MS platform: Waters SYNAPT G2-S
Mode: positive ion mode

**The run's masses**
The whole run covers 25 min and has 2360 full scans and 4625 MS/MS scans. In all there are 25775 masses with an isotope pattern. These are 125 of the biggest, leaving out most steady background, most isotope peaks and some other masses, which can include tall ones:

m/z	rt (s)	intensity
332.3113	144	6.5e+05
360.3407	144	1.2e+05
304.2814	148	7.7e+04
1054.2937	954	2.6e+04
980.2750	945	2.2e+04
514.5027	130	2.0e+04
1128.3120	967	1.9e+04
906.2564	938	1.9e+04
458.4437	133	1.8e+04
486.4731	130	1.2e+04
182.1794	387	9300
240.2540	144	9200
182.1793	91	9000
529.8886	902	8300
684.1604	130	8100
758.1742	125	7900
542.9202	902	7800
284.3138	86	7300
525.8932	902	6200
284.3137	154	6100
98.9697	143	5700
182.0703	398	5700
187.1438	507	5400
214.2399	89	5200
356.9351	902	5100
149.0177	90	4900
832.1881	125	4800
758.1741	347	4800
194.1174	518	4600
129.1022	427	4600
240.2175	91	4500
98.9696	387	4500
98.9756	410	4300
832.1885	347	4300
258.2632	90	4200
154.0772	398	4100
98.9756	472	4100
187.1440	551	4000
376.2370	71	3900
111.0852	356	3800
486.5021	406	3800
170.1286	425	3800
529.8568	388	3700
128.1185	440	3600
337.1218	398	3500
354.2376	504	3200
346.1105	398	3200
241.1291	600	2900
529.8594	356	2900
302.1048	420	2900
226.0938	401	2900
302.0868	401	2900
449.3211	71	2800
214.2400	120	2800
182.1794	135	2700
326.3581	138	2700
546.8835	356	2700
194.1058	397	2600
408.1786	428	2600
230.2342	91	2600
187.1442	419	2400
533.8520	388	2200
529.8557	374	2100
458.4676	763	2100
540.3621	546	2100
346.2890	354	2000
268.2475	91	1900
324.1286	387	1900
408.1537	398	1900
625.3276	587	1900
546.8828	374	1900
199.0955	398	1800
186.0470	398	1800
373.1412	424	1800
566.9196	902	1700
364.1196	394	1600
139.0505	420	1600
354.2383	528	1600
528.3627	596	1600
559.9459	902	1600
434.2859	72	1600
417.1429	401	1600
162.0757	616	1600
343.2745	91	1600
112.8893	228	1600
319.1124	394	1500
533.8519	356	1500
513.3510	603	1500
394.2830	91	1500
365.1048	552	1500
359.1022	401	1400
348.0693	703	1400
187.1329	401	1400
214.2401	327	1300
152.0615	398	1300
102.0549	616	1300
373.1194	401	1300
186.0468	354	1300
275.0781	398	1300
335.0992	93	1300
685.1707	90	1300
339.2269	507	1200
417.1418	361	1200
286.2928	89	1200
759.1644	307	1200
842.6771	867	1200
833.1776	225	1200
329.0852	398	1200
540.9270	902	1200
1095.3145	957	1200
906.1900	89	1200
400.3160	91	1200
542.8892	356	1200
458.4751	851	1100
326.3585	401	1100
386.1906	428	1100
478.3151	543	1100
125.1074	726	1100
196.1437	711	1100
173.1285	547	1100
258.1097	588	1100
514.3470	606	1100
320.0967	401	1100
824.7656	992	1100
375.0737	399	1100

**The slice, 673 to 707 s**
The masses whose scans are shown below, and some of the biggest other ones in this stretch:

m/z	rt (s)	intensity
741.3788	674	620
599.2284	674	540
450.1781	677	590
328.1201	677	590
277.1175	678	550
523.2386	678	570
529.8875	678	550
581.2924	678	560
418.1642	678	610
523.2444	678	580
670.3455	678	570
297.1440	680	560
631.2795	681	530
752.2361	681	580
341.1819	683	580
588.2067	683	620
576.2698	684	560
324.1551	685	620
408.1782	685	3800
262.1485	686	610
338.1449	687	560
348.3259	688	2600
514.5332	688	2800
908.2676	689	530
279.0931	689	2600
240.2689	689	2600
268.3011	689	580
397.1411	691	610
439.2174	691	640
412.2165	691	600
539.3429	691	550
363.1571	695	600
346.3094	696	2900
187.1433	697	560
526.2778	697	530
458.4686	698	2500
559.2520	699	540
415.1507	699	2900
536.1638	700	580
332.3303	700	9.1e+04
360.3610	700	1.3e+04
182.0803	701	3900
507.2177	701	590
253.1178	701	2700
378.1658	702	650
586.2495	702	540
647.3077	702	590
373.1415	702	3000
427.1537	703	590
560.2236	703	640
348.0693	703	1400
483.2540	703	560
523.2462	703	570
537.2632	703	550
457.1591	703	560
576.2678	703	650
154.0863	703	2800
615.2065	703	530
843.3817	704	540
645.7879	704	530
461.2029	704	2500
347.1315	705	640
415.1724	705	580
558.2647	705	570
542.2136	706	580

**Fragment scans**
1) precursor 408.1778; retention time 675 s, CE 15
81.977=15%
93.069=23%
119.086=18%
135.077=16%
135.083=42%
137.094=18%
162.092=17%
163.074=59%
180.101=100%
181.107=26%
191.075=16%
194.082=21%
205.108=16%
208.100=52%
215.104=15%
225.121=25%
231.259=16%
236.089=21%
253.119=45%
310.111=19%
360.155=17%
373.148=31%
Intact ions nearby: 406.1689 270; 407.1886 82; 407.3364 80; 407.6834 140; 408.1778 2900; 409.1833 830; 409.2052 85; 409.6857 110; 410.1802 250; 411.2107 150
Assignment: Ranked ion formulas (unconfirmed): C16H30N3O7S+, score 0.08. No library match.

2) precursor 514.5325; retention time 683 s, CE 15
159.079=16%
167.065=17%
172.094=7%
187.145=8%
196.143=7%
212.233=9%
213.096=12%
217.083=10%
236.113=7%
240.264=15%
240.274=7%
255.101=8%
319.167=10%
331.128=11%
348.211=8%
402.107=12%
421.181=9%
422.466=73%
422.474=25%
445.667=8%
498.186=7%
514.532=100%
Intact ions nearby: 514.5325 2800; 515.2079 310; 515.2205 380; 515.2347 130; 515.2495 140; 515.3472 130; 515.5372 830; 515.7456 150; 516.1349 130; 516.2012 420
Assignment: Ranked ion formulas (unconfirmed): C36H68N+, score 0.14. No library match.

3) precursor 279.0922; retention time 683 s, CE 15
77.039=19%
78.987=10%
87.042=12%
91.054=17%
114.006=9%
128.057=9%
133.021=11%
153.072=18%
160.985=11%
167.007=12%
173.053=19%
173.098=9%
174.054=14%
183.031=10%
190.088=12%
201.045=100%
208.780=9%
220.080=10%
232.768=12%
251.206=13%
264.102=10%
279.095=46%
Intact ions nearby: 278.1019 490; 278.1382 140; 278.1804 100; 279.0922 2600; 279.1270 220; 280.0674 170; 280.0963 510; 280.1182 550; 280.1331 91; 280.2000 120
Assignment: Tentatively Triphenylphosphine oxide, O=P(c1ccccc1)(c1ccccc1)c1ccccc1 (C18H15OP, [M+H]+).

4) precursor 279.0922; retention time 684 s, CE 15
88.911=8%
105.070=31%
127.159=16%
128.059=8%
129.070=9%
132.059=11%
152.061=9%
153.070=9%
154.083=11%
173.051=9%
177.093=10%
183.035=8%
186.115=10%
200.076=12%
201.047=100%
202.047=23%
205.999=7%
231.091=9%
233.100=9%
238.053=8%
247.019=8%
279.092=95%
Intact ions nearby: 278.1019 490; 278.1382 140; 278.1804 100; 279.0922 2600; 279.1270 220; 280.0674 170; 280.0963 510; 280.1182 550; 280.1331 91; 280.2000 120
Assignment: Tentatively Triphenylphosphine oxide, O=P(c1ccccc1)(c1ccccc1)c1ccccc1 (C18H15OP, [M+H]+). Class: Benzene and substituted derivatives.
Peak assignments: 201.047 C12H10OP+ (C6H6 lost); 279.092 C18H16OP+ precursor
Chance of each structure for C18H15OP [M+H]+: Triphenylphosphine oxide, O=P(c1ccccc1)(c1ccccc1)c1ccccc1: 62%; not listed: 38%

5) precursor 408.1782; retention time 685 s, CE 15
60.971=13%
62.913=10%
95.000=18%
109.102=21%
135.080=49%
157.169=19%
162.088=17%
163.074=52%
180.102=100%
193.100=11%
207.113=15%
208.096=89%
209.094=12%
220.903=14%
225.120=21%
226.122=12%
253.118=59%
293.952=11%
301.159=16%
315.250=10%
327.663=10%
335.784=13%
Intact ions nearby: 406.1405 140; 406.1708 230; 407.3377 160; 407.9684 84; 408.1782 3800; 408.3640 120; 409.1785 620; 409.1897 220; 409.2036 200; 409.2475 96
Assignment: By mass alone: 157.169 C9H21N2+, 109.102 C8H13+. No formula scored well. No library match.

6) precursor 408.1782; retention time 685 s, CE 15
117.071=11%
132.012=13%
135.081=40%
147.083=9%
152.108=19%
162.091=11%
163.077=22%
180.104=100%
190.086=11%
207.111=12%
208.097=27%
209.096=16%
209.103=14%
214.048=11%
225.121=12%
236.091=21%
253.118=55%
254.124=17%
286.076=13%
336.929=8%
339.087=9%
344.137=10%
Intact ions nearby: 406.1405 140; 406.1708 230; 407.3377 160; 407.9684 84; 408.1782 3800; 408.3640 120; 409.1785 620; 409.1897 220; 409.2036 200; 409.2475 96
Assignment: Ranked ion formulas (unconfirmed): C16H30N3O7S+, score 0.11. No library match.

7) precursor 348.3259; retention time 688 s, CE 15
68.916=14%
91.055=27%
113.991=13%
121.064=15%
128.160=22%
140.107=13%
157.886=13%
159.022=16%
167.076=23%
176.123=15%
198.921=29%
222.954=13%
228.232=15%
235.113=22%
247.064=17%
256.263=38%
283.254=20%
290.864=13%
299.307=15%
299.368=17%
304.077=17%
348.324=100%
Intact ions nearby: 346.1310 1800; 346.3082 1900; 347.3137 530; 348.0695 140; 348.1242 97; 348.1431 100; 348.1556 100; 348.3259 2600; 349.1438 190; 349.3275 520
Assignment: Best ion formula, uncertain: C23H42NO+. This spectrum alone may not be enough to confirm it. Some main peaks are unassigned, so the spectrum may be mixed.

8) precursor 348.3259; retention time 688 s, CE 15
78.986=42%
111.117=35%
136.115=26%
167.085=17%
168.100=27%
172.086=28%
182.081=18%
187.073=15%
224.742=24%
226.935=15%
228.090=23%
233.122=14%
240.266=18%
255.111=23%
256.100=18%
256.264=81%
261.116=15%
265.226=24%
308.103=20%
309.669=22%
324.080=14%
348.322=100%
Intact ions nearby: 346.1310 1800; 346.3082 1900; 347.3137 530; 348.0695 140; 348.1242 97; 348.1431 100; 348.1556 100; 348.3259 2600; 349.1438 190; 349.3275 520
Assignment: By mass alone: 111.117 C8H15+. No formula scored well. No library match.

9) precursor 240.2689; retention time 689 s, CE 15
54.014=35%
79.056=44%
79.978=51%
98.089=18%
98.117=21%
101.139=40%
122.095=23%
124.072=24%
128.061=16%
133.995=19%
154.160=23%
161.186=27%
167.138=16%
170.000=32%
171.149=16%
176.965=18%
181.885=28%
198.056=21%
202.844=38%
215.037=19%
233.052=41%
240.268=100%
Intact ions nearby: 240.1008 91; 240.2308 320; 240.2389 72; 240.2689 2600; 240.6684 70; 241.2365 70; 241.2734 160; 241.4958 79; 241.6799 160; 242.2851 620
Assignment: Best ion formula, uncertain: C16H34N+. May be an in-source fragment. Some main peaks are unassigned, so the spectrum may be mixed.

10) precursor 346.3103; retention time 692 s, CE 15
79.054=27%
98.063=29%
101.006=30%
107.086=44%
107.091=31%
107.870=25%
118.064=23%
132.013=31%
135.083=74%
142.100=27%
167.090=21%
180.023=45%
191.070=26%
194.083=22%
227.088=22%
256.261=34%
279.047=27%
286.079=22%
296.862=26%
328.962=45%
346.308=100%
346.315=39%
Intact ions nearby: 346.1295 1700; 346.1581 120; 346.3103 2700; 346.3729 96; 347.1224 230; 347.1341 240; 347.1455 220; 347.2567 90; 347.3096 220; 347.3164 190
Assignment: By mass alone: 107.086 C8H11+. No formula scored well. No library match.

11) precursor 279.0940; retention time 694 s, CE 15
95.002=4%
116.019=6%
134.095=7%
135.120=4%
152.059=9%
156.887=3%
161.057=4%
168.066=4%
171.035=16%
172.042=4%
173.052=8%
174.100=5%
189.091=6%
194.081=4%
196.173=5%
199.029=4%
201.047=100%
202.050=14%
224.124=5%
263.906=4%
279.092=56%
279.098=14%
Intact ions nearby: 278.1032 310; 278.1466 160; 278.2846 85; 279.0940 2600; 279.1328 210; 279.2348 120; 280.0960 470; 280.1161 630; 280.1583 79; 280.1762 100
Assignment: Tentatively Triphenylphosphine oxide, O=P(c1ccccc1)(c1ccccc1)c1ccccc1 (C18H15OP, [M+H]+). Class: Benzene and substituted derivatives.
Peak assignments: 201.047 C12H10OP+ (C6H6 lost); 279.092 C18H16OP+ precursor
Chance of each structure for C18H15OP [M+H]+: Triphenylphosphine oxide, O=P(c1ccccc1)(c1ccccc1)c1ccccc1: 62%; not listed: 38%

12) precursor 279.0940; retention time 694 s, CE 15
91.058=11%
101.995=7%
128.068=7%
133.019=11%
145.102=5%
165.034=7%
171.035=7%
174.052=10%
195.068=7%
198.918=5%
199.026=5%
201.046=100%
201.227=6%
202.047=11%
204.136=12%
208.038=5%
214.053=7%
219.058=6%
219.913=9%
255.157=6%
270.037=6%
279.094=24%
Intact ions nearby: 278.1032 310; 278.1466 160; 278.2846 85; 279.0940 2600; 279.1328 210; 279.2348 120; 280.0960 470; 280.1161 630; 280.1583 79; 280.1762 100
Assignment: Tentatively Triphenylphosphine oxide, O=P(c1ccccc1)(c1ccccc1)c1ccccc1 (C18H15OP, [M+H]+). Class: Benzene and substituted derivatives.
Peak assignments: 201.046 C12H10OP+ (C6H6 lost); 279.094 C18H16OP+ precursor
Chance of each structure for C18H15OP [M+H]+: Triphenylphosphine oxide, O=P(c1ccccc1)(c1ccccc1)c1ccccc1: 62%; not listed: 38%

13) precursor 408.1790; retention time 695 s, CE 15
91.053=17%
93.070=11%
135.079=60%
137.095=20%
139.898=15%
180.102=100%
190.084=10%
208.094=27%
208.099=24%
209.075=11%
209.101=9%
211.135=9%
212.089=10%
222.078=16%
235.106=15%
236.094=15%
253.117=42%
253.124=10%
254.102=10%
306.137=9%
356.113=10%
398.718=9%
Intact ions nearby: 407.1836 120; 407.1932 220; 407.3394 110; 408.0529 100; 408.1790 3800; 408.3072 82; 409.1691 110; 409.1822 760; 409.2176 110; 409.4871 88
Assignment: Ranked ion formulas (unconfirmed): C16H30N3O7S+, score 0.09. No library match.

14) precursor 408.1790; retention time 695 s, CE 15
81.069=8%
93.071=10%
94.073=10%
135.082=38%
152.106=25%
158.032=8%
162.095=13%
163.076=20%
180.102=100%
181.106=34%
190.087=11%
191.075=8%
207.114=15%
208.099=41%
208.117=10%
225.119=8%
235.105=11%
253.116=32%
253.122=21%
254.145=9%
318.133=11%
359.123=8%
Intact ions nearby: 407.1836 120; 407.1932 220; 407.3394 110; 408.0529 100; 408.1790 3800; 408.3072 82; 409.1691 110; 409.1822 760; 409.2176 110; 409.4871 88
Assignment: By mass alone: 93.071 C7H9+. Ranked ion formulas (unconfirmed): C16H30N3O7S+, score 0.12. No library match.

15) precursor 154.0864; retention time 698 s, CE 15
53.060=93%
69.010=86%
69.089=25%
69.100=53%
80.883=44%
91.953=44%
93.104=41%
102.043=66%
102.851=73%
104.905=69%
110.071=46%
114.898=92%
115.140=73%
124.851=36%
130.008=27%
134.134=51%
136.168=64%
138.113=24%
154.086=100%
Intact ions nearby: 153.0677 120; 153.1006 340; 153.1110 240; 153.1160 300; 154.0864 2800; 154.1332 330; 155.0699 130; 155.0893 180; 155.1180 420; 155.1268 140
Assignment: Best ion formula, uncertain: C8H12NO2+. This scan alone may not settle the call. Some main peaks are unassigned, so the spectrum may be mixed.

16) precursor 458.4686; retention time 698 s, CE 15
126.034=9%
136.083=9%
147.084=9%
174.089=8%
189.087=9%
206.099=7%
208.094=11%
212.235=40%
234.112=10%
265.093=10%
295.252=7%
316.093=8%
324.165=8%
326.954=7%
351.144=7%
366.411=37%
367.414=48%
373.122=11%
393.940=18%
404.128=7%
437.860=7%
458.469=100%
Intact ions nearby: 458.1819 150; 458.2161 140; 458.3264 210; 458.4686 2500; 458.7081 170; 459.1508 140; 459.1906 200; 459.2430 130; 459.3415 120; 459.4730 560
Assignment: [M]+ of C32H60N; a weak lead is benzyl-didodecyl-methylazanium, CCCCCCCCCCCC[N+](C)(CCCCCCCCCCCC)Cc1ccccc1 or something close to it.

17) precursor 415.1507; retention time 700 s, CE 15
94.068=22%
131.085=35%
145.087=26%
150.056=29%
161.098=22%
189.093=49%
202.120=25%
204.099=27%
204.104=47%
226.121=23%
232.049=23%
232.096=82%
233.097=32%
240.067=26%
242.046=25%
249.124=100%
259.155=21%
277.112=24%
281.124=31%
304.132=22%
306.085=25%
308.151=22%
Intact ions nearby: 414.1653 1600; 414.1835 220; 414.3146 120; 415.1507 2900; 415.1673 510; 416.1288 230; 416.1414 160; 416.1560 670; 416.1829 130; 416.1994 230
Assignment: No formula scored well. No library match.

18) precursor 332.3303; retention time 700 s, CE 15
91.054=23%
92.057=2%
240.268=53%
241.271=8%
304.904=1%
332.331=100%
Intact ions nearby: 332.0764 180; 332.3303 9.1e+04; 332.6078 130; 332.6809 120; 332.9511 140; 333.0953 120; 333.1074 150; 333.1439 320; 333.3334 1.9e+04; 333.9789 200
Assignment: [M]+ of C23H42N: Benzyl-dimethyl-tetradecylammonium, CCCCCCCCCCCCCC[N+](C)(C)Cc1ccccc1, or an isomer much like it. Class: Benzene and substituted derivatives. This scan alone may not settle the call.
Peak assignments: 91.054 C7H7+; 240.268 C16H34N+ (C7H8 lost); 332.331 C23H42N+ precursor

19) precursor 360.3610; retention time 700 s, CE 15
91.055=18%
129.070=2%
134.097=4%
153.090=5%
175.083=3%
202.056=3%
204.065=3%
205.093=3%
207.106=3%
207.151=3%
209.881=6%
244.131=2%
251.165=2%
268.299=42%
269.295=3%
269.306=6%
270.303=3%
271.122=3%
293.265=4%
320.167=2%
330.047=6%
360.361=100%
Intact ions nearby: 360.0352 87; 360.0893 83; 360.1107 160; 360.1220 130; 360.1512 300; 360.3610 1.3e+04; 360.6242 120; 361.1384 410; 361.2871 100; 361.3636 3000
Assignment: [M]+ of C25H46N; a weak lead is Cetalkonium, CCCCCCCCCCCCCCCC[N+](C)(C)Cc1ccccc1 or something close to it. Class: Benzene and substituted derivatives.
Peak assignments: 91.055 C7H7+; 134.097 C9H12N+; 268.299 C18H38N+ (C7H8 lost); 360.361 C25H46N+ precursor

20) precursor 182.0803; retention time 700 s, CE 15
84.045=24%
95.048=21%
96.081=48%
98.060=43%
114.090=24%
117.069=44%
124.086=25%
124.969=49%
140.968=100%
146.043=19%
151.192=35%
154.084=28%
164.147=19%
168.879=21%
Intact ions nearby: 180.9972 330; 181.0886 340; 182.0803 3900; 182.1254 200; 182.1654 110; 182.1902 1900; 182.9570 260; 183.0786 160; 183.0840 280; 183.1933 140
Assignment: Best ion formula, uncertain: C9H12NO3+. This scan alone may not settle the call.

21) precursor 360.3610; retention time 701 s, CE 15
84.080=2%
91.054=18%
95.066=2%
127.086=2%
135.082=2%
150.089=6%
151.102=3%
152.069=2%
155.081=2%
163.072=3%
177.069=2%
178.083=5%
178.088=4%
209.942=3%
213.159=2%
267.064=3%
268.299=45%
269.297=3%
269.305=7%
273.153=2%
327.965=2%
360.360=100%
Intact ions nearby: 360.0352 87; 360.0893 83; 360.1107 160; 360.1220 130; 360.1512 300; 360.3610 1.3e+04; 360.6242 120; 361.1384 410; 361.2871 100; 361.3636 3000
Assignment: [M]+ of C25H46N; a weak lead is Cetalkonium, CCCCCCCCCCCCCCCC[N+](C)(C)Cc1ccccc1 or something close to it. Class: Benzene and substituted derivatives.
Peak assignments: 84.080 C5H10N+; 91.054 C7H7+; 268.299 C18H38N+ (C7H8 lost); 360.360 C25H46N+ precursor

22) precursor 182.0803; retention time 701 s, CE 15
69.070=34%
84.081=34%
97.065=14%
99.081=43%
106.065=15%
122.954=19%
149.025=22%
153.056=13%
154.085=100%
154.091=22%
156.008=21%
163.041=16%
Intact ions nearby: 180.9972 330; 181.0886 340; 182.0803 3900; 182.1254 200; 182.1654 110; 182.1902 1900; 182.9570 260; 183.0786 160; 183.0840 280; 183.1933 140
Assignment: Best ion formula, uncertain: C9H12NO3+. This scan alone may not settle the call.
Peak assignments: 69.070 C5H9+ (C4H3NO3 lost); 84.081 C5H10N+ (C4H2O3 lost); 97.065 C6H9O+ (C3H3NO2 lost); 99.081 C6H11O+ (C3HNO2 lost); 106.065 C7H8N+ (C2H4O3 lost); 153.056 C8H9O3+ (CH3N lost); 154.085 C8H12NO2+ (CO lost)

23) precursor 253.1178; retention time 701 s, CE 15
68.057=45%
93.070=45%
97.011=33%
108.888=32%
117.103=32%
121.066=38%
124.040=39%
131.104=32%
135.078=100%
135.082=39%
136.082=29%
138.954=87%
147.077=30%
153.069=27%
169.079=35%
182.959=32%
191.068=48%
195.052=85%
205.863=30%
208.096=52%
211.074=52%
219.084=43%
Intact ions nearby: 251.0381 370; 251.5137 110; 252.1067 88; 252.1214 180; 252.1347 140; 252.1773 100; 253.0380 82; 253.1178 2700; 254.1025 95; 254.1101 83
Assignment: Neutral losses: CH3NO to 208.096. By mass alone: 117.103 C5H13N2O+. No formula scored well. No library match.

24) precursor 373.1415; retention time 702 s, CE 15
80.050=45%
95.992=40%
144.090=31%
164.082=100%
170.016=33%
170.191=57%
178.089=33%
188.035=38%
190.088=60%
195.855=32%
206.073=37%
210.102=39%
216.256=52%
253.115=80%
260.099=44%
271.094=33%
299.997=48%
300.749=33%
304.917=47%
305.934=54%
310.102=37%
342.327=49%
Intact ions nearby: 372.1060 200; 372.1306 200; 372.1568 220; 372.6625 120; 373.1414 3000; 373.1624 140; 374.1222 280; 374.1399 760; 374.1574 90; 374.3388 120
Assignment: By mass alone: 170.191 C11H24N+, 80.050 C5H6N+. No formula scored well. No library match.

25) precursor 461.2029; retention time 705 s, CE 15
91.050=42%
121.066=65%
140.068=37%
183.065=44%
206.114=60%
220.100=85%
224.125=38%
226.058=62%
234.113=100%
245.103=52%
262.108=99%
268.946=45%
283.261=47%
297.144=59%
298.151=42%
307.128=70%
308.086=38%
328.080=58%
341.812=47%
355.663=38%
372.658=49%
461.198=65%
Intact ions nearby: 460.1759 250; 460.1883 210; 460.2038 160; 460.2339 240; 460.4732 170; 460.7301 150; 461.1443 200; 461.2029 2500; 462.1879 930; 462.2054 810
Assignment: Ranked ion formulas (unconfirmed): C22H29N4O7+, score 0.08. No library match.

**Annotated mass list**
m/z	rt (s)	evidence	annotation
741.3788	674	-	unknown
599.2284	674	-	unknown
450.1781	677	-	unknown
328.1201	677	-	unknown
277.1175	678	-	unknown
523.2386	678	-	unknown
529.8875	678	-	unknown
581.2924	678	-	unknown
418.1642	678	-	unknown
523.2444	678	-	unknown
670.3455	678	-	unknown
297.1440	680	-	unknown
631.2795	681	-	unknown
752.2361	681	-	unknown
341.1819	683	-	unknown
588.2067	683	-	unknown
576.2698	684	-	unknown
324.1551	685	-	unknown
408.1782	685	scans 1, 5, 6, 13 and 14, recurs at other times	unknown (perhaps background, or a peak's tail)
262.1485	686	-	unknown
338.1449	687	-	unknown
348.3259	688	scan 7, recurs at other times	tentatively C23H42NO+ (the spectrum may be mixed) (perhaps background, or a peak's tail)
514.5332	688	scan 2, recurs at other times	unknown (perhaps background, or a peak's tail)
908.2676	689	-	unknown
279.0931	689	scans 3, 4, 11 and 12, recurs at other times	tentatively Triphenylphosphine oxide, C18H15OP [M+H]+, usually a lab contaminant (perhaps background, or a peak's tail)
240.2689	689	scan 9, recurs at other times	tentatively C16H34N+ (the spectrum may be mixed) (perhaps background, or a peak's tail)
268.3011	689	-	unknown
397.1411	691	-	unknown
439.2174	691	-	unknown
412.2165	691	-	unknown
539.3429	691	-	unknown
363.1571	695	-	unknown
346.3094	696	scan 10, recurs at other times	unknown (perhaps background, or a peak's tail)
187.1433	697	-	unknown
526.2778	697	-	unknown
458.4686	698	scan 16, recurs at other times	tentatively benzyl-didodecyl-methylazanium or an isomer, C32H60N [M]+, usually a lab contaminant (perhaps background, or a peak's tail)
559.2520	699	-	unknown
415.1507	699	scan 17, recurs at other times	unknown (perhaps background, or a peak's tail)
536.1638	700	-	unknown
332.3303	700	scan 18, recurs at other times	likely Benzyl-dimethyl-tetradecylammonium or an isomer, C23H42N [M]+, usually a lab contaminant (perhaps background, or a peak's tail)
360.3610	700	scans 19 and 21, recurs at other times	tentatively Cetalkonium or an isomer, C25H46N [M]+, usually a lab contaminant (perhaps background, or a peak's tail)
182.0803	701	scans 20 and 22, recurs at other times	tentatively C9H12NO3+ (perhaps background, or a peak's tail)
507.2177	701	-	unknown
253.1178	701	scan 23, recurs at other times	unknown (perhaps background, or a peak's tail)
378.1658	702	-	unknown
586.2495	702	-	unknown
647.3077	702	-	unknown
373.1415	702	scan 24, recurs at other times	unknown (perhaps background, or a peak's tail)
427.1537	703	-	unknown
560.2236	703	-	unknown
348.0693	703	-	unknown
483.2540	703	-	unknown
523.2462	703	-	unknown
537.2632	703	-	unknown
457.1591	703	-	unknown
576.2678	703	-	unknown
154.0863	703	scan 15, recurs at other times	tentatively C8H12NO2+ (the spectrum may be mixed) (perhaps background, or a peak's tail)
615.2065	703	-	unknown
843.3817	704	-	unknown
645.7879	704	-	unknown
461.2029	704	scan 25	unknown
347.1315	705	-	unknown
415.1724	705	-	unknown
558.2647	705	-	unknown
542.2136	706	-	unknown